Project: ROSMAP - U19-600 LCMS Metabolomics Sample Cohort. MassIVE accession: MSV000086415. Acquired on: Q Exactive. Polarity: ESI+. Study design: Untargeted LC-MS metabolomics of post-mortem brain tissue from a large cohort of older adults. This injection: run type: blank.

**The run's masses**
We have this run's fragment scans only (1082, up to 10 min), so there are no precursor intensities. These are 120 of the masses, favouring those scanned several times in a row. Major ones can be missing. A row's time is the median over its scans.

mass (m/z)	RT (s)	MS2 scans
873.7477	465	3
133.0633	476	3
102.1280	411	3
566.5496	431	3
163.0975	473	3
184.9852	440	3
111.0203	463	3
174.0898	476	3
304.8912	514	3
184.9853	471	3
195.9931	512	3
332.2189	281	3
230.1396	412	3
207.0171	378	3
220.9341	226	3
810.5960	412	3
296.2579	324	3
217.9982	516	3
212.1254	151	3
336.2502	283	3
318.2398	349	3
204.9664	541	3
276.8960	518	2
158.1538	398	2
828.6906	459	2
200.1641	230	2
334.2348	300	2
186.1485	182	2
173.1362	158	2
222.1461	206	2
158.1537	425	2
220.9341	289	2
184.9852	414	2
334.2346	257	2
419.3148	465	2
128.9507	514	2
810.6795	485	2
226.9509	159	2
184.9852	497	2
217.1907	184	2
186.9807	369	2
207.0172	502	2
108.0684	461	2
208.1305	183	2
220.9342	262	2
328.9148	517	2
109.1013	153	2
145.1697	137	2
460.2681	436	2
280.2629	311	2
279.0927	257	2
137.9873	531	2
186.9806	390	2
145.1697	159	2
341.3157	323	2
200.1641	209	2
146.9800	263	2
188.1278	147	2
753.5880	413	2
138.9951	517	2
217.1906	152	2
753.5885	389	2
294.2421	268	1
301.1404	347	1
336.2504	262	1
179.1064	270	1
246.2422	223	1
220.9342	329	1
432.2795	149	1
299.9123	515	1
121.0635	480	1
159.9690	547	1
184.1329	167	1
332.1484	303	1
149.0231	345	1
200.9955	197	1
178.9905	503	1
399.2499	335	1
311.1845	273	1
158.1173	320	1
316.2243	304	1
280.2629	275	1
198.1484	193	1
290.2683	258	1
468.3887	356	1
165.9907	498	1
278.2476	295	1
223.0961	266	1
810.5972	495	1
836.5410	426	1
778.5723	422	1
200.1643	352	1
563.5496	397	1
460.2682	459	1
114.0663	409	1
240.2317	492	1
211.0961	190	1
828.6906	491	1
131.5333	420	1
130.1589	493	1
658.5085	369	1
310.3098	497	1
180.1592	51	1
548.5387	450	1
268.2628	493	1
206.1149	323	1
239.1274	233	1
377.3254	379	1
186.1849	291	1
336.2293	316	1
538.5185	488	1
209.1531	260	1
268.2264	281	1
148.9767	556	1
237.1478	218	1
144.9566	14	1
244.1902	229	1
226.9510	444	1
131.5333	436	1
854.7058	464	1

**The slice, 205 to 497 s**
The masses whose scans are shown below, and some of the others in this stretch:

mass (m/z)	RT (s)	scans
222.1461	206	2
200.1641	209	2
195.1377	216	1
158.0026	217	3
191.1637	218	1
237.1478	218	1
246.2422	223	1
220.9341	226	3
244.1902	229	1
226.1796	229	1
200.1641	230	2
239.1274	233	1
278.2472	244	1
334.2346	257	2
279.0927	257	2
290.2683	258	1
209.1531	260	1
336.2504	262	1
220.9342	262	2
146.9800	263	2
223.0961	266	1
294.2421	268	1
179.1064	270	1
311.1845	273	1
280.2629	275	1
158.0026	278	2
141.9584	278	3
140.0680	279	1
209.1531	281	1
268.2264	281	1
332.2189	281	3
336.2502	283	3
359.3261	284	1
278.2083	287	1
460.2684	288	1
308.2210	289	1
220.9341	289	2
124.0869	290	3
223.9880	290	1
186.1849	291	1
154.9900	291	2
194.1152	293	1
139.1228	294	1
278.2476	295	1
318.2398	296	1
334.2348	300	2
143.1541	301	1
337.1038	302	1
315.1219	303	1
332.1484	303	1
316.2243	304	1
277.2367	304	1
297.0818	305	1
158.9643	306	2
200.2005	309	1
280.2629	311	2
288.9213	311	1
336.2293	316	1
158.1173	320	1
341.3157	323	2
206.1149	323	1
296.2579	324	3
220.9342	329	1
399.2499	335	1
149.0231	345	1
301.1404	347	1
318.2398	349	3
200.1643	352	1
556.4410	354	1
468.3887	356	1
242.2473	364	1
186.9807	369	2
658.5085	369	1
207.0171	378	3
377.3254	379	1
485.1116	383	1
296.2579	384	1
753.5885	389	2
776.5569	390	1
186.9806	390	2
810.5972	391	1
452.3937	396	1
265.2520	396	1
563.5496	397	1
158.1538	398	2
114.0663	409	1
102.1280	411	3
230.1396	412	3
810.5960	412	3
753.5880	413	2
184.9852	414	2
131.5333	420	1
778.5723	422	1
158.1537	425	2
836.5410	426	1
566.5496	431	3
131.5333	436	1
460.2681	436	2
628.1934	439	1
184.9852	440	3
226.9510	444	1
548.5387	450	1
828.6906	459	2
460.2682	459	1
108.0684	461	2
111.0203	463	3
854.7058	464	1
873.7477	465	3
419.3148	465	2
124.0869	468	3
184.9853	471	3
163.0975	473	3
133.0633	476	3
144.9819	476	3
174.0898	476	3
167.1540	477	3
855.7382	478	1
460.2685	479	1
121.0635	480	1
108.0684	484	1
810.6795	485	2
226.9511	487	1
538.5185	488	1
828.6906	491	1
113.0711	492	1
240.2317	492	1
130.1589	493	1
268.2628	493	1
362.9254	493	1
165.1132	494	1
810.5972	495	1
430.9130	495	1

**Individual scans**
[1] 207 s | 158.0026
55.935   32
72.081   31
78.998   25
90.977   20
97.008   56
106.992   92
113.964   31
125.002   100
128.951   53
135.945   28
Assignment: Unknown.

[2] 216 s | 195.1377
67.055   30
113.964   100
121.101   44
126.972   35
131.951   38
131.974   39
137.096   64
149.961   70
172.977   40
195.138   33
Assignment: C12H19O2+; most likely C12H18O2 as [M+H]+. No structure assigned. Some main peaks are unassigned, so the spectrum may be mixed.

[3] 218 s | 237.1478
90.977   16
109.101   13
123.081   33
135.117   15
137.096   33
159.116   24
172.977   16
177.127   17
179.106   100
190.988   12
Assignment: C14H21O3+; most likely C14H20O3 as [M+H]+. No structure assigned.
Annotated peaks:
109.101 C8H13+ loss of C6H8O3
123.081 C8H11O+ loss of C6H10O2
135.117 C10H15+ loss of C4H6O3
137.096 C9H13O+ loss of C5H8O2
159.116 C12H15+ loss of C2H6O3
177.127 C12H17O+ loss of C2H4O2
179.106 C11H15O2+ loss of C3H6O
Ranked candidates for C14H20O3 [M+H]+:
CC(=O)C=C(C)C12OOC(C=C1C)CC2(C)C, p=0.47
CC(=O)C=C(C)C12OC1(C)C1OC1CC2(C)C, p=0.12
4-[5-(4-oxopentan-2-yl)furan-2-yl]pentan-2-one, CC(=O)CC(C)c1ccc(C(C)CC(C)=O)o1, p=0.10
other, p=0.31

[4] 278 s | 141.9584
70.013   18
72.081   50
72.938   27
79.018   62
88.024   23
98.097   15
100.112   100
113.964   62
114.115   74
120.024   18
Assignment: Reads as iron adduct ion (FeC3H4NO2+). A better scan would help confirm this.

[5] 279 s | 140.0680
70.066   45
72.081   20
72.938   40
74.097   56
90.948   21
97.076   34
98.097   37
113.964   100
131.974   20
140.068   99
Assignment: Not annotated.

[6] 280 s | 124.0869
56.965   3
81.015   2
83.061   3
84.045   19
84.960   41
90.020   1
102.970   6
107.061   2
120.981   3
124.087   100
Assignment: Composition C6H10N3+; not identified further. A better scan would help confirm this.

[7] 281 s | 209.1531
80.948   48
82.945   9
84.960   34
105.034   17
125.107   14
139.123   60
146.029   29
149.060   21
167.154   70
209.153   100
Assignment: Tentative composition C13H21O2+. A better scan would help confirm this. Some main peaks are unassigned, so the spectrum may be mixed.

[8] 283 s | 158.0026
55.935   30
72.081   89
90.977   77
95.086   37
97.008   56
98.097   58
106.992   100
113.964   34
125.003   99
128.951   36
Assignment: No annotation.

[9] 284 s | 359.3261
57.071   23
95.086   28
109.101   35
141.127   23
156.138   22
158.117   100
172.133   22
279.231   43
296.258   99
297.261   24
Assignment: Tentative composition C20H43N2O3+.
Annotated peaks:
57.071 C4H9+
95.086 C7H11+
109.101 C8H13+
141.127 C9H17O+
156.138 C9H18NO+
158.117 C8H16NO2+
172.133 C9H18NO2+ loss of C11H25NO

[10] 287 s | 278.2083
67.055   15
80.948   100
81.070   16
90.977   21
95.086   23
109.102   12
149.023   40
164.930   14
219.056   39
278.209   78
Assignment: Composition C15H29NNaO2+; not identified further. This ion alone may not settle the call.

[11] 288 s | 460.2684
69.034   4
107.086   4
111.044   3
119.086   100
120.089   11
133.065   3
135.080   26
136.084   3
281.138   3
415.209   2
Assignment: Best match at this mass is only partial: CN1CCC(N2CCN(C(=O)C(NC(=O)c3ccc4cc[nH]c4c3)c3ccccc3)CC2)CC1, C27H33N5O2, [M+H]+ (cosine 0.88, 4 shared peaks).

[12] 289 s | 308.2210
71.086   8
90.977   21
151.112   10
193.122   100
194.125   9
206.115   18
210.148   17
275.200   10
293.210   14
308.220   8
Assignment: Tentative composition C18H30NO3+. This ion alone may not settle the call.
Annotated peaks:
71.086 C5H11+
151.112 C10H15O+ loss of C8H15NO2
193.122 C12H17O2+ loss of C6H13NO
308.220 C18H30NO3+ precursor

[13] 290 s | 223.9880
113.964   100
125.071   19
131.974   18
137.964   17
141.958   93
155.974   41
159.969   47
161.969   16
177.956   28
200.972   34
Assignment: Likely inorganic or metal-containing ion.

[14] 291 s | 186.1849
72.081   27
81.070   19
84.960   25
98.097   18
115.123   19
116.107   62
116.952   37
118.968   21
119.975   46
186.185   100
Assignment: Composition C11H24NO+; not identified further.

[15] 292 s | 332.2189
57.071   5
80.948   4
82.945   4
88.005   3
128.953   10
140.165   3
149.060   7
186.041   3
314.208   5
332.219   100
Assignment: Tentative composition C18H31NNaO3+. A better scan would help confirm this.

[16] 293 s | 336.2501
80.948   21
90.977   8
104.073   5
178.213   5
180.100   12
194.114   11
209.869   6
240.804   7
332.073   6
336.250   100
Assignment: Tentative composition C18H35NNaO3+. A better scan would help confirm this.

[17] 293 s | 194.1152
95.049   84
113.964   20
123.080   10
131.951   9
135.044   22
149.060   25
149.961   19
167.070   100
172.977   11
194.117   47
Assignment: Likely inorganic or metal-containing ion. A better scan would help confirm this.

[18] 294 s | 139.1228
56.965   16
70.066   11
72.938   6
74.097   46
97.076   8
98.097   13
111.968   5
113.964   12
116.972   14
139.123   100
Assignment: Tentative composition C8H15N2+. This spectrum alone may not be enough to confirm it.
Annotated peaks:
70.066 C4H8N+ loss of C4H7N
74.097 C4H12N+ loss of C4H3N
97.076 C5H9N2+ loss of C3H6
98.097 C6H12N+ loss of C2H3N
139.123 C8H15N2+ precursor
Ranked candidates for C8H14N2 [M+H]+:
5-methyl-6-propyl-2,3-dihydropyrazine, CCCC1=NCCN=C1C, p=0.17
other, p=0.83

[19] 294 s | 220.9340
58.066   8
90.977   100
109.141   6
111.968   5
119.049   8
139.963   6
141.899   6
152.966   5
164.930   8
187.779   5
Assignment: Likely inorganic or metal-containing ion. A better scan would help confirm this.

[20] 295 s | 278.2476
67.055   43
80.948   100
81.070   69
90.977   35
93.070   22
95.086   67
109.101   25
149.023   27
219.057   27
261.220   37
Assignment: Composition C18H32NO+; not identified further.
Annotated peaks:
67.055 C5H7+
81.070 C6H9+ loss of C12H23NO
93.070 C7H9+ loss of C11H23NO
95.086 C7H11+ loss of C11H21NO
109.101 C8H13+ loss of C10H19NO

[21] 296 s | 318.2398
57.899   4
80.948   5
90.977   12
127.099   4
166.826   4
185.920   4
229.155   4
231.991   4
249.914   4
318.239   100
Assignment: Tentative composition C18H33NNaO2+. This ion alone may not settle the call.

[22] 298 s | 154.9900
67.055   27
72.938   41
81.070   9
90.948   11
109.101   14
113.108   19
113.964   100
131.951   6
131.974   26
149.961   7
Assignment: Reads as iron adduct ion (FeC4H7N2O+).

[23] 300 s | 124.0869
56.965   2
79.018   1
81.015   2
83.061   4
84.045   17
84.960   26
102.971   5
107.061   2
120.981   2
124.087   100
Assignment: Tentative composition C6H10N3+. A better scan would help confirm this.

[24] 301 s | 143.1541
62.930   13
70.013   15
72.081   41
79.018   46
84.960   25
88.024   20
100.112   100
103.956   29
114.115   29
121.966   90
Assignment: C8H19N2+; most likely C8H18N2 as [M+H]+. No structure assigned. Some main peaks are unassigned, so the spectrum may be mixed.

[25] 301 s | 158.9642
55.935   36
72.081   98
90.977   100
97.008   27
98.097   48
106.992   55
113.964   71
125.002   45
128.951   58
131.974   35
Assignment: Likely salt cluster ion. A better scan would help confirm this.

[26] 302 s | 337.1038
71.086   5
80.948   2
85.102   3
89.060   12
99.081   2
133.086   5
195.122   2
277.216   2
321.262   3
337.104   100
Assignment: Tentative composition C18H18NaO5+. A better scan would help confirm this.
Annotated peaks:
71.086 C5H11+
85.102 C6H13+
99.081 C6H11O+
337.104 C18H18NaO5+ precursor

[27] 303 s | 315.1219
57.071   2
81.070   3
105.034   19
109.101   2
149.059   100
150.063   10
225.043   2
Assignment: [M+H]+ of C18H18O5, probably Diethylene glycol dibenzoate, O=C(OCCOCCOC(=O)c1ccccc1)c1ccccc1.
Annotated peaks:
105.034 C7H5O+ benzoyl
149.059 C9H9O2+ loss of C9H10O3
Ranked candidates for C18H18O5 [M+H]+:
Diethylene glycol dibenzoate, O=C(OCCOCCOC(=O)c1ccccc1)c1ccccc1, p=0.83
other, p=0.17

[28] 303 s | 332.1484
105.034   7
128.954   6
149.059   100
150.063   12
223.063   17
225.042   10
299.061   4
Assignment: Elutes with scan 27, and the two masses fit one molecule, C18H18O5, as [M+H]+ there and [M+NH4]+ here. [M+NH4]+ of C18H18O5, probably Diethylene glycol dibenzoate, O=C(OCCOCCOC(=O)c1ccccc1)c1ccccc1. A better scan would help confirm this.
Annotated peaks:
105.034 C7H5O+ benzoyl
149.059 C9H9O2+ loss of C9H13NO3
Ranked candidates for C18H18O5 [M+NH4]+:
Diethylene glycol dibenzoate, O=C(OCCOCCOC(=O)c1ccccc1)c1ccccc1, p=0.81
other, p=0.19

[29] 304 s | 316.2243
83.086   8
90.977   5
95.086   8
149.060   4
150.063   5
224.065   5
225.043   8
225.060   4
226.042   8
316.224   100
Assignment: Composition C18H31NNaO2+; not identified further. This ion alone may not settle the call.

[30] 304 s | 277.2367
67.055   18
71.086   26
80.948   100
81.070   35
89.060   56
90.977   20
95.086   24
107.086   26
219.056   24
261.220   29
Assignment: C15H33O4+; most likely C15H32O4 as [M+H]+. No structure assigned.
Annotated peaks:
67.055 C5H7+
71.086 C5H11+
81.070 C6H9+
95.086 C7H11+
107.086 C8H11+
Ranked candidates for C15H32O4 [M+H]+:
2-[2-(2-nonoxyethoxy)ethoxy]ethanol, CCCCCCCCCOCCOCCOCCO, p=0.27
other, p=0.73

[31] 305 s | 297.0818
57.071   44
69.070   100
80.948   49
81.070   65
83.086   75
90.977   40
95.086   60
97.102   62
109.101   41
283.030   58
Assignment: Unassigned.

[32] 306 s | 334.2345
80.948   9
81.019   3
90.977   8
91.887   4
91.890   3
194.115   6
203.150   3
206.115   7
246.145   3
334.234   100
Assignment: Tentative composition C18H33NNaO3+. This ion alone may not settle the call.

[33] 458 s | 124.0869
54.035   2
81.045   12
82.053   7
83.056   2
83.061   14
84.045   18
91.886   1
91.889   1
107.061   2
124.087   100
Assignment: Composition C6H10N3+; not identified further.
Annotated peaks:
54.035 C3H4N+ loss of C3H6N2
81.045 C4H5N2+ loss of C2H5N
83.061 C4H7N2+ loss of C2H3N
107.061 C6H7N2+ loss of NH3
124.087 C6H10N3+ precursor

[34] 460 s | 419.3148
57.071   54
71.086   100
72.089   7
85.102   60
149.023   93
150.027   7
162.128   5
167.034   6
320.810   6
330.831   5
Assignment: Tentative formulas, best first: C26H43O4+ 0.87. The first would be C26H42O4 as [M+H]+. If C26H43O4+: fragment formulas: 167.034 C8H7O4+, 149.023 C8H5O3+, 85.102 C6H13+, 71.086 C5H11+, 57.071 C4H9+. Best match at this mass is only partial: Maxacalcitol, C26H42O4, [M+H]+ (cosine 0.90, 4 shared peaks).

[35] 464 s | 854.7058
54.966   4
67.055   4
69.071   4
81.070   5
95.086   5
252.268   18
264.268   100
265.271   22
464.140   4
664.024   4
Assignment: Tentative composition C50H96NO9+.
Annotated peaks:
67.055 C5H7+
69.071 C5H9+
81.070 C6H9+
95.086 C7H11+
252.268 C17H34N+
264.268 C18H34N+

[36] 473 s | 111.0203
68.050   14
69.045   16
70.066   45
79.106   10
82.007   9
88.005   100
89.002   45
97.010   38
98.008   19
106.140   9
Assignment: Not annotated.

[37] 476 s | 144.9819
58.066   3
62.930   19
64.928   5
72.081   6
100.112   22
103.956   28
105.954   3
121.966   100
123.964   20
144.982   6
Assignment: Likely inorganic or metal-containing ion.

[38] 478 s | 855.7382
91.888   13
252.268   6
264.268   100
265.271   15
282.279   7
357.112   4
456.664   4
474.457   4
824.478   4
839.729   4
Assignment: Tentative composition C50H99N2O8+. This ion alone may not settle the call.
Annotated peaks:
264.268 C18H34N+
282.279 C18H36NO+

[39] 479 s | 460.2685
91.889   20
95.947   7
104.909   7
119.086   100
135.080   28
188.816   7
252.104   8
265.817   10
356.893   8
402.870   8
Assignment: Tentative composition C26H38NO6+. A better scan would help confirm this.
Annotated peaks:
119.086 C9H11+
135.080 C9H11O+

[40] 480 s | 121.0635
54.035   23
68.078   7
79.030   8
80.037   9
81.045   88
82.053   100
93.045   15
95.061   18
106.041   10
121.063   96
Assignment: No confident match or formula.

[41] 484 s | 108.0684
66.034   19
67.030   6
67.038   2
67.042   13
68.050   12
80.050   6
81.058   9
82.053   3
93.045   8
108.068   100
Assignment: Losses from the precursor: HCN to 81.058.

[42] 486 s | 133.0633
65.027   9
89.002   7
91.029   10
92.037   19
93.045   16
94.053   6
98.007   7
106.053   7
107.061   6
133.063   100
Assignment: Losses from the precursor: HCN to 106.053.

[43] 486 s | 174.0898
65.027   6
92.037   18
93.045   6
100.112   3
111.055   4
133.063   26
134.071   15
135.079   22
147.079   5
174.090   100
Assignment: Losses from the precursor: HCN to 147.079.

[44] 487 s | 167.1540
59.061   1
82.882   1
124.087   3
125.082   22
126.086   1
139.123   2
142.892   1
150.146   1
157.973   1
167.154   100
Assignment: No annotation.

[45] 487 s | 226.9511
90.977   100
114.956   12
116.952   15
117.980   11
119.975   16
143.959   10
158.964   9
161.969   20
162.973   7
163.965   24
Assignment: Likely salt cluster ion.

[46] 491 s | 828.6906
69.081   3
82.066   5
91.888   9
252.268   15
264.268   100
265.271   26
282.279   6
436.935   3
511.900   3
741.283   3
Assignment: C48H94NO9+; most likely C48H93NO9 as [M+H]+. No structure assigned. A better scan would help confirm this.
Annotated peaks:
82.066 C5H8N+
264.268 C18H34N+
282.279 C18H36NO+
Ranked candidates for C48H93NO9 [M+H]+:
CCCCCCCCCCCCCC=CC(O)C(COC1OC(CO)C(O)C(O)C1O)NC(=O)OCCCCCCCCCCCCCCCCCCCCCCC, p=0.15
other, p=0.85

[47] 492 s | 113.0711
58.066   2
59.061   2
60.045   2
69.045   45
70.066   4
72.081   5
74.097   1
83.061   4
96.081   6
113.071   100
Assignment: Tentatively OCCn1ccnc1 (C5H8N2O, [M+H]+).
Annotated peaks:
59.061 C2H7N2+ loss of C3H2O
60.045 C2H6NO+ loss of C3H3N
69.045 C3H5N2+ loss of C2H4O
70.066 C4H8N+ loss of HNCO
83.061 C4H7N2+ loss of CH2O
113.071 C5H9N2O+ precursor
Ranked candidates for C5H8N2O [M+H]+:
OCCn1ccnc1, p=0.56
other, p=0.44

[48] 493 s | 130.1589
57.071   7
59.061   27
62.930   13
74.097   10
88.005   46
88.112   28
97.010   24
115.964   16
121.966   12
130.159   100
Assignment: Composition C8H20N+; not identified further. Some main peaks are unassigned, so the spectrum may be mixed.

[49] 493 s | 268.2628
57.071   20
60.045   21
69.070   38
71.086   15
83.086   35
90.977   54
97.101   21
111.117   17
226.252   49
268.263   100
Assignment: Tentative composition C17H34NO+.
Annotated peaks:
57.071 C4H9+
60.045 C2H6NO+
69.070 C5H9+ loss of C12H25NO
71.086 C5H11+ loss of C12H23NO
83.086 C6H11+ loss of C11H23NO
97.101 C7H13+ loss of C10H21NO
111.117 C8H15+ loss of C9H19NO
226.252 C15H32N+ loss of C2H2O
268.263 C17H34NO+ precursor
Ranked candidates for C17H33NO [M+H]+:
N-[(E)-pentadec-2-enyl]acetamide, CCCCCCCCCCCCC=CCNC(C)=O, p=0.28
other, p=0.72

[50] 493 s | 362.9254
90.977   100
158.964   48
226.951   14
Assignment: Likely salt cluster ion.

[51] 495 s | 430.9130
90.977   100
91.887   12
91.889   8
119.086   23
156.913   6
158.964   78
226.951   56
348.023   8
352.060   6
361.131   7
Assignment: Likely salt cluster ion.

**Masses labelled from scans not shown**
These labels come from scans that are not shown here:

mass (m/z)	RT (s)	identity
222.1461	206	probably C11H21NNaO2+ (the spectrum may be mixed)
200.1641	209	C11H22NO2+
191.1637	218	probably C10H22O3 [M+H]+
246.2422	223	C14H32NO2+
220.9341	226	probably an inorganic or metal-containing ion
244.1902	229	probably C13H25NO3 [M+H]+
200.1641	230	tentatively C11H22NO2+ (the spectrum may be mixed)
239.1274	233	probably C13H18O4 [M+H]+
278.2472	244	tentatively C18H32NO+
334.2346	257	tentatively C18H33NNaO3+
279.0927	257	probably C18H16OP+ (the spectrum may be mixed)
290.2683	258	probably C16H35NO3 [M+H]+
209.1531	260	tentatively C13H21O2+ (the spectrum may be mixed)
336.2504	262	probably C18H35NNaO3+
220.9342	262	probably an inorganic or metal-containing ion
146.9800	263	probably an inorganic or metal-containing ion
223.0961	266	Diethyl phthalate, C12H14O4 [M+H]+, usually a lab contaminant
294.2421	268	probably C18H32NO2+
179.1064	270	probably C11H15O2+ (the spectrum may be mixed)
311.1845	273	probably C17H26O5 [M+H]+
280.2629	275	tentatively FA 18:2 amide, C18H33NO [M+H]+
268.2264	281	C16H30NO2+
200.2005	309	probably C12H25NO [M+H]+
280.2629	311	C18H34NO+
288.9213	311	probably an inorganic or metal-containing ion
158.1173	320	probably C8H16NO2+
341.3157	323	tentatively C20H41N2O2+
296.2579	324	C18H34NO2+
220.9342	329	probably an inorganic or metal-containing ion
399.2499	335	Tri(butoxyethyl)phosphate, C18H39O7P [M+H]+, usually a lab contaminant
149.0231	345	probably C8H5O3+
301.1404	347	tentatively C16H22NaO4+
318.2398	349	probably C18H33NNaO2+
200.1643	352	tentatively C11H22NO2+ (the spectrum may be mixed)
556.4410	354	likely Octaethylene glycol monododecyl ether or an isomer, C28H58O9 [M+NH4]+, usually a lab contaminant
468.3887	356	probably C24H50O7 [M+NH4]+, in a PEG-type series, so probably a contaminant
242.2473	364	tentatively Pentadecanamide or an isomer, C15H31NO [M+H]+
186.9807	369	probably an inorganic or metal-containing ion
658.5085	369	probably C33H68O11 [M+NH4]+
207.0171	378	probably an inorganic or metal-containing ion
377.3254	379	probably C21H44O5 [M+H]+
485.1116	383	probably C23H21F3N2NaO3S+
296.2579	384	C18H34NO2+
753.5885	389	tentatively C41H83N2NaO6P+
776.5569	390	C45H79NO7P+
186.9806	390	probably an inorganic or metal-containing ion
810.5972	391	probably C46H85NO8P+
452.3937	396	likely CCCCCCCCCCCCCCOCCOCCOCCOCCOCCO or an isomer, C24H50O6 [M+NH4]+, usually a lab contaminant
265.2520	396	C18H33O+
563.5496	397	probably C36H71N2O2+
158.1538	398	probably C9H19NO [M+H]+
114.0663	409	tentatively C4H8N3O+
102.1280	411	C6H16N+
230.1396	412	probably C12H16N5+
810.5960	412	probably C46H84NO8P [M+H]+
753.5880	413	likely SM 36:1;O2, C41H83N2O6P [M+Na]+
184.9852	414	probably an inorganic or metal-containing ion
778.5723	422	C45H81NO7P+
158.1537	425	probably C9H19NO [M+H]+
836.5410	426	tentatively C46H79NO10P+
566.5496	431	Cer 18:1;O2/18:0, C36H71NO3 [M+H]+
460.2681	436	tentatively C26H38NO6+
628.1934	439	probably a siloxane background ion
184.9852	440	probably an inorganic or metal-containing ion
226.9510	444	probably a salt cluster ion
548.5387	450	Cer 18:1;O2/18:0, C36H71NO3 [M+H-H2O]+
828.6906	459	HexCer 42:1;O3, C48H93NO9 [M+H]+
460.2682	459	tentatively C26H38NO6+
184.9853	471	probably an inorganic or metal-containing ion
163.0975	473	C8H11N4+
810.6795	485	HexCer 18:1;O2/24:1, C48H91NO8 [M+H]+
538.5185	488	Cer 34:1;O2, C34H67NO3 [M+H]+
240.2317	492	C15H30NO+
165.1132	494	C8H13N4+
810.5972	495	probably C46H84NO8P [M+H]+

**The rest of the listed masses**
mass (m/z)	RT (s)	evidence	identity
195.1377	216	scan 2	probably C12H18O2 [M+H]+ (the spectrum may be mixed)
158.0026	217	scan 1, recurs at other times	unassigned (perhaps background, or a peak's tail)
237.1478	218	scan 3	probably C14H20O3 [M+H]+
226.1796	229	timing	probably [M+H-H2O]+ of the molecule that gives 244.1902 (C13H25NO3)
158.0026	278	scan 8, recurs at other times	unassigned (perhaps background, or a peak's tail)
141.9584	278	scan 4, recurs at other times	probably an iron adduct ion (perhaps background, or a peak's tail)
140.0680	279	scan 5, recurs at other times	unassigned (perhaps background, or a peak's tail)
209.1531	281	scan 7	tentatively C13H21O2+ (the spectrum may be mixed)
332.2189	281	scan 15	tentatively C18H31NNaO3+
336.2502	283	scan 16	tentatively C18H35NNaO3+
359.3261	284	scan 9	tentatively C20H43N2O3+
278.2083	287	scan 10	probably C15H29NNaO2+
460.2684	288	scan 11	unassigned
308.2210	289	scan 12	tentatively C18H30NO3+
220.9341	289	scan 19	probably an inorganic or metal-containing ion
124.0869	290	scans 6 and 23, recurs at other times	probably C6H10N3+ (perhaps background, or a peak's tail)
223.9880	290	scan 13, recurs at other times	probably an inorganic or metal-containing ion (perhaps background, or a peak's tail)
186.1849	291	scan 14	probably C11H24NO+
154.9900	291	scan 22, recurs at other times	probably an iron adduct ion (perhaps background, or a peak's tail)
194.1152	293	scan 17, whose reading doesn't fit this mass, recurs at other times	unassigned (perhaps background, or a peak's tail)
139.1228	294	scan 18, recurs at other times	tentatively C8H15N2+ (perhaps background, or a peak's tail)
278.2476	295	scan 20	C18H32NO+
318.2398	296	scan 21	tentatively C18H33NNaO2+
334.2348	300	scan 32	tentatively C18H33NNaO3+
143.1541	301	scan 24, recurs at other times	probably C8H18N2 [M+H]+ (the spectrum may be mixed) (perhaps background, or a peak's tail)
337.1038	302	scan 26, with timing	probably [M+Na]+ of the molecule that gives 315.1219 (likely Diethylene glycol dibenzoate), usually a lab contaminant
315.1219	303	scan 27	likely Diethylene glycol dibenzoate, C18H18O5 [M+H]+, usually a lab contaminant
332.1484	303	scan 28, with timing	probably [M+NH4]+ of the molecule that gives 315.1219 (likely Diethylene glycol dibenzoate), usually a lab contaminant
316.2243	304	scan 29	probably C18H31NNaO2+
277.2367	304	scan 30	probably C15H32O4 [M+H]+
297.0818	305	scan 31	unassigned
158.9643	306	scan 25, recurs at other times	probably a salt cluster ion (perhaps background, or a peak's tail)
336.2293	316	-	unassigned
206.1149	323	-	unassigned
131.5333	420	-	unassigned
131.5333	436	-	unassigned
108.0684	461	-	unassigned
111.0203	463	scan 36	unassigned
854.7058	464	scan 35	tentatively C50H96NO9+
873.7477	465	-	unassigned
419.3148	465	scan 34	unassigned
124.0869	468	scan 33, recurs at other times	C6H10N3+ (perhaps background, or a peak's tail)
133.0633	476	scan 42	unassigned
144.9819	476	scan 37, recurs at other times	probably an inorganic or metal-containing ion (perhaps background, or a peak's tail)
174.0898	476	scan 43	unassigned
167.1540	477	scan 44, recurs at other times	unassigned (perhaps background, or a peak's tail)
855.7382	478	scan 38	tentatively C50H99N2O8+
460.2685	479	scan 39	tentatively C26H38NO6+
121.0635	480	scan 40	unassigned
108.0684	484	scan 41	unassigned
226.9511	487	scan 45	probably a salt cluster ion
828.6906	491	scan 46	probably C48H93NO9 [M+H]+
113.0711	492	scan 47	tentatively OCCn1ccnc1, C5H8N2O [M+H]+
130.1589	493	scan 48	probably C8H20N+ (the spectrum may be mixed)
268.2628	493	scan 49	tentatively C17H34NO+
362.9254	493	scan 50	probably a salt cluster ion
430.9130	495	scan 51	probably a salt cluster ion

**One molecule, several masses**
- At 229 s, 2 masses probably come from one molecule, C13H25NO3: 244.1902 [M+H]+ and 226.1796 [M+H-H2O]+.
- At 303 s, 3 masses probably come from one molecule, likely Diethylene glycol dibenzoate (C18H18O5), usually a lab contaminant: 315.1219 [M+H]+, 337.1038 [M+Na]+ and 332.1484 [M+NH4]+.